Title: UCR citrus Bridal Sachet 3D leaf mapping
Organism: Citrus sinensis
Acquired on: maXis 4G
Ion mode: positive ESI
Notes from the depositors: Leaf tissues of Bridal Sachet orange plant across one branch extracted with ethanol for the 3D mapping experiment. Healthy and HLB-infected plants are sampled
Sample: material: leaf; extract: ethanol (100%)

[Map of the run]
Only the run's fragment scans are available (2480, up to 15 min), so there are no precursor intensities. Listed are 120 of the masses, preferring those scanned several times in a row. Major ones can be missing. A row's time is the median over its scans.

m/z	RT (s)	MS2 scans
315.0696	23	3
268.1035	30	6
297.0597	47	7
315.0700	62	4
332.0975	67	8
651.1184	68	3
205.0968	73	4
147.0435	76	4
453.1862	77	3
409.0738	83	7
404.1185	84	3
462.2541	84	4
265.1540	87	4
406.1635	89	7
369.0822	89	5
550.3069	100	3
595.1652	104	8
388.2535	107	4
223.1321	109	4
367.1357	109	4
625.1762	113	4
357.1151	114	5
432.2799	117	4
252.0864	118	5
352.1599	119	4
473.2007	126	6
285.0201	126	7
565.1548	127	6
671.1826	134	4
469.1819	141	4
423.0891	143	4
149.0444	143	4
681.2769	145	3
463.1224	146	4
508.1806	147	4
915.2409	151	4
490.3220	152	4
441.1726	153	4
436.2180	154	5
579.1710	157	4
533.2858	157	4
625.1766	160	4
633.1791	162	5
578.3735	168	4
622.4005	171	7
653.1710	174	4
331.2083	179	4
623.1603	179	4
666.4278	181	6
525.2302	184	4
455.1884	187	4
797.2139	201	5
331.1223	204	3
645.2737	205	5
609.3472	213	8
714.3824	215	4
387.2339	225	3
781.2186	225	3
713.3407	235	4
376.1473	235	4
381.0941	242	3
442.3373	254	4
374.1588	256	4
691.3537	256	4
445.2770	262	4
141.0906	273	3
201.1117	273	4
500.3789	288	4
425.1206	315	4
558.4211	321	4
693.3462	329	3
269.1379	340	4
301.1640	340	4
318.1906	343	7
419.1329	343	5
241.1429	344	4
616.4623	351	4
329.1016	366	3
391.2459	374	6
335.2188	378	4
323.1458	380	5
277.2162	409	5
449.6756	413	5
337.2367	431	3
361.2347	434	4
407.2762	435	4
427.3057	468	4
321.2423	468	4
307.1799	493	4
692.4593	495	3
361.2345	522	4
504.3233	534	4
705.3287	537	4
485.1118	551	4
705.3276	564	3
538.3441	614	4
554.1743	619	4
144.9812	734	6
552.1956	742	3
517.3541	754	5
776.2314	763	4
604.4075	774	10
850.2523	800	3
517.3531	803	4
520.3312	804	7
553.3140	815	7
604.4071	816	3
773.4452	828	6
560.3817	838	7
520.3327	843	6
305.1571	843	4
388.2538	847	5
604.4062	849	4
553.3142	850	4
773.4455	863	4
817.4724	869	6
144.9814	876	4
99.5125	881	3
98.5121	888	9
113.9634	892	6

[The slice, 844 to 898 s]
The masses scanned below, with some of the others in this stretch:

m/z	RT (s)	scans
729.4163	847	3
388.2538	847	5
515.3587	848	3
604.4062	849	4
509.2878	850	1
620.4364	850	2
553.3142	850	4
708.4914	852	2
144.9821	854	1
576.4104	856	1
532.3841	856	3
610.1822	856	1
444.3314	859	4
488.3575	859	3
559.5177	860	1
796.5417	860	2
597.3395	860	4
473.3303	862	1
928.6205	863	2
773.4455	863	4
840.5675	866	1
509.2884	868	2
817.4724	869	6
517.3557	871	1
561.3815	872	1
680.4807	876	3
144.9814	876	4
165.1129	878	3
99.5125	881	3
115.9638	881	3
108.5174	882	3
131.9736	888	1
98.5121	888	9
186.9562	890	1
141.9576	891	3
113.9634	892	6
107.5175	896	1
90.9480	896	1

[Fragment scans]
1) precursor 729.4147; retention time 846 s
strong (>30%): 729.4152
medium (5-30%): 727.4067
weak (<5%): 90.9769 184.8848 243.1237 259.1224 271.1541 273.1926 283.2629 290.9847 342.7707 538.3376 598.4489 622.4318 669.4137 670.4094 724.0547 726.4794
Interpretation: Ion formula C36H66KO12+; adduct and structure open. Another ion of the same compound would help confirm this.

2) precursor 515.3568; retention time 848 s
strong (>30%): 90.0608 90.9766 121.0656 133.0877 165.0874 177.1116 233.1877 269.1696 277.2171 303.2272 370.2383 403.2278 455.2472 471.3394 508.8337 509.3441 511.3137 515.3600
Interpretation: Tentative composition C28H51O8+. Much of the strong signal is not assigned to this ion.

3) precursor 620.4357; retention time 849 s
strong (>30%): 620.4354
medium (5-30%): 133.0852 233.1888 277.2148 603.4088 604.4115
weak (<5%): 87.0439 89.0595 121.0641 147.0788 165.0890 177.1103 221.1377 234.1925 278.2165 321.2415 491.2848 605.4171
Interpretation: Tentatively Igepal CA, CC(C)(C)CC(C)(C)c1ccc(OCCOCCOCCOCCOCCOCCOCCOCCOCCO)cc1 (C32H58O10, [M+NH4]+). Confidence 0.60. Class: Benzene and substituted derivatives.
Structure candidates for C32H58O10 [M+NH4]+, most likely first:
  Igepal CA, CC(C)(C)CC(C)(C)c1ccc(OCCOCCOCCOCCOCCOCCOCCOCCOCCO)cc1 (60%)
  CCCCCCCCc1ccc(OCCOCCOCCOCCOCCOCCOCCOCCOCCO)cc1 (13%)
  none of these (27%)
Assigned peaks:
  620.4354 C32H62NO10+ (precursor)
  603.4088 C32H59O10+
  491.2848 C24H43O10+
  321.2415 C20H33O3+
  277.2148 C18H29O2+
  233.1888 C16H25O+
  221.1377 C10H21O5+
  177.1103 C8H17O4+
  165.0890 C10H13O2+
  147.0788 C10H11O+
  133.0852 C6H13O3+
  121.0641 C8H9O+
  89.0595 C4H9O2+

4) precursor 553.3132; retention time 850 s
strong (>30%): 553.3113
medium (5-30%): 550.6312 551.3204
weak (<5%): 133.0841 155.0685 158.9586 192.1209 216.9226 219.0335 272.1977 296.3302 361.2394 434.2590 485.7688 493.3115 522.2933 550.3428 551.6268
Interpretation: Tentative composition C28H50KO8+. Another ion of the same compound would help confirm this.

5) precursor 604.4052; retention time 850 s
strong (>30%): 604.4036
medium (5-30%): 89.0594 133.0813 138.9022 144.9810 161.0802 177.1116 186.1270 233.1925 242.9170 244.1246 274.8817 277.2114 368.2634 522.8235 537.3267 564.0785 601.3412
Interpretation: Tentative composition C28H62NO10S+. The call may need more than this one scan.

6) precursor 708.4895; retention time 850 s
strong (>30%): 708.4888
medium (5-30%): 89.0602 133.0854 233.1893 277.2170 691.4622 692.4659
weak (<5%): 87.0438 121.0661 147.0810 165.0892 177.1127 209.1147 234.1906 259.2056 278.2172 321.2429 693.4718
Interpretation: Tentatively Octoxynol-11, CC(C)(C)CC(C)(C)c1ccc(OCCOCCOCCOCCOCCOCCOCCOCCOCCOCCOCCO)cc1 (C36H66O12, [M+NH4]+). Confidence 0.51.
Structure candidates for C36H66O12 [M+NH4]+, most likely first:
  Octoxynol-11, CC(C)(C)CC(C)(C)c1ccc(OCCOCCOCCOCCOCCOCCOCCOCCOCCOCCOCCO)cc1 (51%)
  CCCCCCCCc1ccc(OCCOCCOCCOCCOCCOCCOCCOCCOCCOCCOCCO)cc1 (11%)
  none of these (38%)
Assigned peaks:
  708.4888 C36H70NO12+ (precursor)
  691.4622 C36H67O12+
  321.2429 C20H33O3+
  277.2170 C18H29O2+
  259.2056 C18H27O+
  233.1893 C16H25O+
  209.1147 C12H17O3+
  177.1127 C8H17O4+
  165.0892 C10H13O2+
  147.0810 C10H11O+
  133.0854 C6H13O3+
  89.0602 C4H9O2+
  87.0438 C4H7O2+

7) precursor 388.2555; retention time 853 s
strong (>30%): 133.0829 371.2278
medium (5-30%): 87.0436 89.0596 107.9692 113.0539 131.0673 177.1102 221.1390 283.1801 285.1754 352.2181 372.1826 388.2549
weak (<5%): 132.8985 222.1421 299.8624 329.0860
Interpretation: [M+NH4]+ of C16H34O9; probably Octaethylene glycol, OCCOCCOCCOCCOCCOCCOCCOCCO or a near isomer. A better scan would help confirm this. Confidence 0.70.
Structure candidates for C16H34O9 [M+NH4]+, most likely first:
  Octaethylene glycol, OCCOCCOCCOCCOCCOCCOCCOCCO (27%)
  none of these (73%)
Assigned peaks:
  388.2549 C16H38NO9+ (precursor)
  371.2278 C16H35O9+
  177.1102 C8H17O4+
  89.0596 C4H9O2+
  87.0436 C4H7O2+

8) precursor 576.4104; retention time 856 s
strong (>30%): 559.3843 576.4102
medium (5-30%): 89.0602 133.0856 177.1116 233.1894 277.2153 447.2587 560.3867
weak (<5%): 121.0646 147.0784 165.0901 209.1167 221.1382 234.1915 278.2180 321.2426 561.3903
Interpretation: [M+NH4]+ of C30H54O9, probably Anapoe-X-114, CC(C)(C)CC(C)(C)c1ccc(OCCOCCOCCOCCOCCOCCOCCOCCO)cc1. Confidence 0.75. Class: Benzene and substituted derivatives.
Structure candidates for C30H54O9 [M+NH4]+, most likely first:
  Anapoe-X-114, CC(C)(C)CC(C)(C)c1ccc(OCCOCCOCCOCCOCCOCCOCCOCCO)cc1 (75%)
  CCCCCCCCc1ccc(OCCOCCOCCOCCOCCOCCOCCOCCO)cc1 (4%)
  none of these (21%)
Assigned peaks:
  576.4102 C30H58NO9+ (precursor)
  559.3843 C30H55O9+
  447.2587 C22H39O9+ (piece *c1ccc(OCCOCCOCCOCCOCCOCCOCCOCCO)cc1)
  277.2153 C18H29O2+ (piece *CCOCCOc1ccc(C(C)(C)CC(C)(C)C)cc1)
  233.1894 C16H25O+ (piece *CCOc1ccc(C(C)(C)CC(C)(C)C)cc1)
  221.1382 C10H21O5+ (piece *CCOCCOCCOCCOCCO)
  209.1167 C12H17O3+
  177.1116 C8H17O4+ (piece *CCOCCOCCOCCO)
  165.0901 C10H13O2+
  147.0784 C10H11O+
  133.0856 C6H13O3+ (piece *CCOCCOCCO)
  121.0646 C8H9O+
  89.0602 C4H9O2+ (piece *CCOCCO)

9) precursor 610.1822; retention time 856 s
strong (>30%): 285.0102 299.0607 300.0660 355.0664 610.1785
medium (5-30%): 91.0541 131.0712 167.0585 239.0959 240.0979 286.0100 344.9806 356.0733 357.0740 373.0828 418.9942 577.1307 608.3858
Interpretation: Likely siloxane background ion. A better scan would help confirm this. Confidence 0.93.

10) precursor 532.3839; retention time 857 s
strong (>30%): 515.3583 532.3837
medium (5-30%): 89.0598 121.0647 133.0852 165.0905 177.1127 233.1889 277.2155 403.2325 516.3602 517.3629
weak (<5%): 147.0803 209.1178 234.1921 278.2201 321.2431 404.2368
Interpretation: [M+NH4]+ of C28H50O8, probably CC(C)(C)CC(C)(C)c1ccc(OCCOCCOCCOCCOCCOCCOCCO)cc1. Confidence 0.76. Class: Benzene and substituted derivatives.
Structure candidates for C28H50O8 [M+NH4]+, most likely first:
  CC(C)(C)CC(C)(C)c1ccc(OCCOCCOCCOCCOCCOCCOCCO)cc1 (76%)
  CCCCCC(C)(C)c1ccc(OCCOCCOCCOCCOCCOCCOCCO)cc1 (4%)
  none of these (20%)
Assigned peaks:
  532.3837 C28H54NO8+ (precursor)
  515.3583 C28H51O8+
  403.2325 C20H35O8+ (piece *c1ccc(OCCOCCOCCOCCOCCOCCOCCO)cc1)
  277.2155 C18H29O2+ (piece *CCOCCOc1ccc(C(C)(C)CC(C)(C)C)cc1)
  233.1889 C16H25O+ (piece *CCOc1ccc(C(C)(C)CC(C)(C)C)cc1)
  165.0905 C10H13O2+
  147.0803 C10H11O+
  121.0647 C8H9O+

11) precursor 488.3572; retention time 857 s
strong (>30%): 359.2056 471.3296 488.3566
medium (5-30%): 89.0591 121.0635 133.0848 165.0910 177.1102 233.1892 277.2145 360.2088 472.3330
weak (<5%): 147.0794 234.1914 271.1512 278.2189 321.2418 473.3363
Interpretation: [M+NH4]+ of C26H46O7, probably CC(C)(C)CC(C)(C)c1ccc(OCCOCCOCCOCCOCCOCCO)cc1. Confidence 0.76. Class: Benzene and substituted derivatives.
Structure candidates for C26H46O7 [M+NH4]+, most likely first:
  CC(C)(C)CC(C)(C)c1ccc(OCCOCCOCCOCCOCCOCCO)cc1 (76%)
  none of these (24%)
Assigned peaks:
  488.3566 C26H50NO7+ (precursor)
  471.3296 C26H47O7+
  359.2056 C18H31O7+ (piece *c1ccc(OCCOCCOCCOCCOCCOCCO)cc1)
  233.1892 C16H25O+ (piece *CCOc1ccc(C(C)(C)CC(C)(C)C)cc1)
  165.0910 C10H13O2+
  121.0635 C8H9O+

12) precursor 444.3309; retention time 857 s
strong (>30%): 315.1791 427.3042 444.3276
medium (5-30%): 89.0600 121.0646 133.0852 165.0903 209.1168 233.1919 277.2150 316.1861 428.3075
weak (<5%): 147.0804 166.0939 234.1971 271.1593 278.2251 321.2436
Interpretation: [M+NH4]+ of C24H42O6, probably CC(C)(C)CC(C)(C)c1ccc(OCCOCCOCCOCCOCCO)cc1. Confidence 0.74. Class: Benzene and substituted derivatives.
Structure candidates for C24H42O6 [M+NH4]+, most likely first:
  CC(C)(C)CC(C)(C)c1ccc(OCCOCCOCCOCCOCCO)cc1 (74%)
  CCCCCC(C)(C)c1ccc(OCCOCCOCCOCCOCCO)cc1 (5%)
  none of these (21%)
Assigned peaks:
  444.3276 C24H46NO6+ (precursor)
  427.3042 C24H43O6+
  315.1791 C16H27O6+ (piece *c1ccc(OCCOCCOCCOCCOCCO)cc1)
  209.1168 C12H17O3+
  165.0903 C10H13O2+
  147.0804 C10H11O+
  121.0646 C8H9O+

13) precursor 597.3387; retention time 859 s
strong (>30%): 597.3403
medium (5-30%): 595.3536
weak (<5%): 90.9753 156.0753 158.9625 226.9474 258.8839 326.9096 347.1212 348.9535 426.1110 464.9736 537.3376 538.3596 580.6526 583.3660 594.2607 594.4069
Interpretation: Ion formula C30H54KO9+; adduct and structure open. Another ion of the same compound would help confirm this.

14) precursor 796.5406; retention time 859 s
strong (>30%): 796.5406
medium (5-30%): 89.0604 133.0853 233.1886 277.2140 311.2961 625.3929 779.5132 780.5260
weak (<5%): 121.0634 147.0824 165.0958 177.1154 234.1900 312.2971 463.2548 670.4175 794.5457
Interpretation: [M+NH4]+ of C40H74O14; a weak lead is Triton X-100.13, CC(C)(C)CC(C)(C)c1ccc(OCCOCCOCCOCCOCCOCCOCCOCCOCCOCCOCCOCCOCCO)cc1 or something close to it. Confidence 0.52.
Structure candidates for C40H74O14 [M+NH4]+, most likely first:
  Triton X-100.13, CC(C)(C)CC(C)(C)c1ccc(OCCOCCOCCOCCOCCOCCOCCOCCOCCOCCOCCOCCOCCO)cc1 (50%)
  CCCCCCCCc1ccc(OCCOCCOCCOCCOCCOCCOCCOCCOCCOCCOCCOCCOCCO)cc1 (11%)
  none of these (39%)
Assigned peaks:
  796.5406 C40H78NO14+ (precursor)
  779.5132 C40H75O14+
  463.2548 C22H39O10+
  311.2961 C20H39O2+
  277.2140 C18H29O2+
  233.1886 C16H25O+
  133.0853 C6H13O3+
  121.0634 C8H9O+
  89.0604 C4H9O2+

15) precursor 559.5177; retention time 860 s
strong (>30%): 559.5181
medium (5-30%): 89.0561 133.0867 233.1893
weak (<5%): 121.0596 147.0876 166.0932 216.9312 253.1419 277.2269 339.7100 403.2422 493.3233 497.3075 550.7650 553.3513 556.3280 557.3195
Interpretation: Ion formula C34H68N2NaO2+; adduct and structure open. Another ion of the same compound would help confirm this.

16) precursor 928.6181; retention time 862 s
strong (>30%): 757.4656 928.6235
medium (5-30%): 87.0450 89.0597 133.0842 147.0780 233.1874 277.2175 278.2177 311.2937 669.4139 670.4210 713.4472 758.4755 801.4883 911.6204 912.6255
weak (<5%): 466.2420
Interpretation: Low-mass fragments fit 89.0597 C4H9O2+, 87.0450 C4H7O2+. No formula scored well. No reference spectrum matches.

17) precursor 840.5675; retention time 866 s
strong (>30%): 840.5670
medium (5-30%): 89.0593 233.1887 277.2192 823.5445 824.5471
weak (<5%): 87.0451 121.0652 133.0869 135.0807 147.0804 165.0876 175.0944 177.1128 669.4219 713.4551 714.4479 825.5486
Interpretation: Ion formula C42H82NO15+; adduct and structure open. Confidence 0.94.
Assigned peaks:
  840.5670 C42H82NO15+ (precursor)
  823.5445 C42H79O15+
  233.1887 C16H25O+
  177.1128 C8H17O4+
  175.0944 C8H15O4+
  147.0804 C10H11O+
  135.0807 C9H11O+
  133.0869 C6H13O3+
  121.0652 C8H9O+
  89.0593 C4H9O2+
  87.0451 C4H7O2+

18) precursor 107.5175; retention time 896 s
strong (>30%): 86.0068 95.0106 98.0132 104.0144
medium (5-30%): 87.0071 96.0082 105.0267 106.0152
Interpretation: No formula scored well. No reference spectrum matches.

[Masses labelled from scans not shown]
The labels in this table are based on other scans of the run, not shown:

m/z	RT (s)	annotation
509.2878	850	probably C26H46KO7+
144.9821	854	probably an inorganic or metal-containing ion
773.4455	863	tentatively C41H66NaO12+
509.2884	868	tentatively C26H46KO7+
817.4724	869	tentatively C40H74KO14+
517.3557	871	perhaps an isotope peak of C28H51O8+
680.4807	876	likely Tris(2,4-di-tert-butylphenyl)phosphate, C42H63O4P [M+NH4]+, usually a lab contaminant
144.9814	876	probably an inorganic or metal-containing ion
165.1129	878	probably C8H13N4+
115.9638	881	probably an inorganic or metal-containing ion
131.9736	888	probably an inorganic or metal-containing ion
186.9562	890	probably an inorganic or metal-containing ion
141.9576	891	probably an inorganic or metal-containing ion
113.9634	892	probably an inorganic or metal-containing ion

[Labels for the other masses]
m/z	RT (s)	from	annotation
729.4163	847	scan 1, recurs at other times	probably C36H66KO12+ (perhaps background, or a peak's tail)
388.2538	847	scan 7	likely Octaethylene glycol or an isomer, C16H34O9 [M+NH4]+, usually a lab contaminant
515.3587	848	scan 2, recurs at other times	tentatively C28H51O8+ (the spectrum may be mixed) (perhaps background, or a peak's tail)
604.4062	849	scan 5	tentatively C28H62NO10S+
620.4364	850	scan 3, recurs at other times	tentatively Igepal CA, C32H58O10 [M+NH4]+, usually a lab contaminant (perhaps background, or a peak's tail)
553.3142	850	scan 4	tentatively C28H50KO8+
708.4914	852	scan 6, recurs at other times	tentatively Octoxynol-11, C36H66O12 [M+NH4]+, usually a lab contaminant (perhaps background, or a peak's tail)
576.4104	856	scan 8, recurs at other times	likely Anapoe-X-114, C30H54O9 [M+NH4]+, usually a lab contaminant (perhaps background, or a peak's tail)
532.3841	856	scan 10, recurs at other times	likely CC(C)(C)CC(C)(C)c1ccc(OCCOCCOCCOCCOCCOCCOCCO)cc1, C28H50O8 [M+NH4]+, usually a lab contaminant (perhaps background, or a peak's tail)
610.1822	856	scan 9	probably a siloxane background ion
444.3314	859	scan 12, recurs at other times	likely CC(C)(C)CC(C)(C)c1ccc(OCCOCCOCCOCCOCCO)cc1, C24H42O6 [M+NH4]+, usually a lab contaminant (perhaps background, or a peak's tail)
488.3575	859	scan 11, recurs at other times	likely CC(C)(C)CC(C)(C)c1ccc(OCCOCCOCCOCCOCCOCCO)cc1, C26H46O7 [M+NH4]+, usually a lab contaminant (perhaps background, or a peak's tail)
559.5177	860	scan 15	probably C34H68N2NaO2+
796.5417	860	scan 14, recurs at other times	tentatively Triton X-100.13 or an isomer, C40H74O14 [M+NH4]+, usually a lab contaminant (perhaps background, or a peak's tail)
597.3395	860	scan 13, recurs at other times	probably C30H54KO9+ (perhaps background, or a peak's tail)
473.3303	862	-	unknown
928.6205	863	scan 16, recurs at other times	unknown (perhaps background, or a peak's tail)
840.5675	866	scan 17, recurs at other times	C42H82NO15+ (perhaps background, or a peak's tail)
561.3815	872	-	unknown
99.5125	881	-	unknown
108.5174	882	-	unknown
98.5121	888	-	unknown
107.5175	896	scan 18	unknown
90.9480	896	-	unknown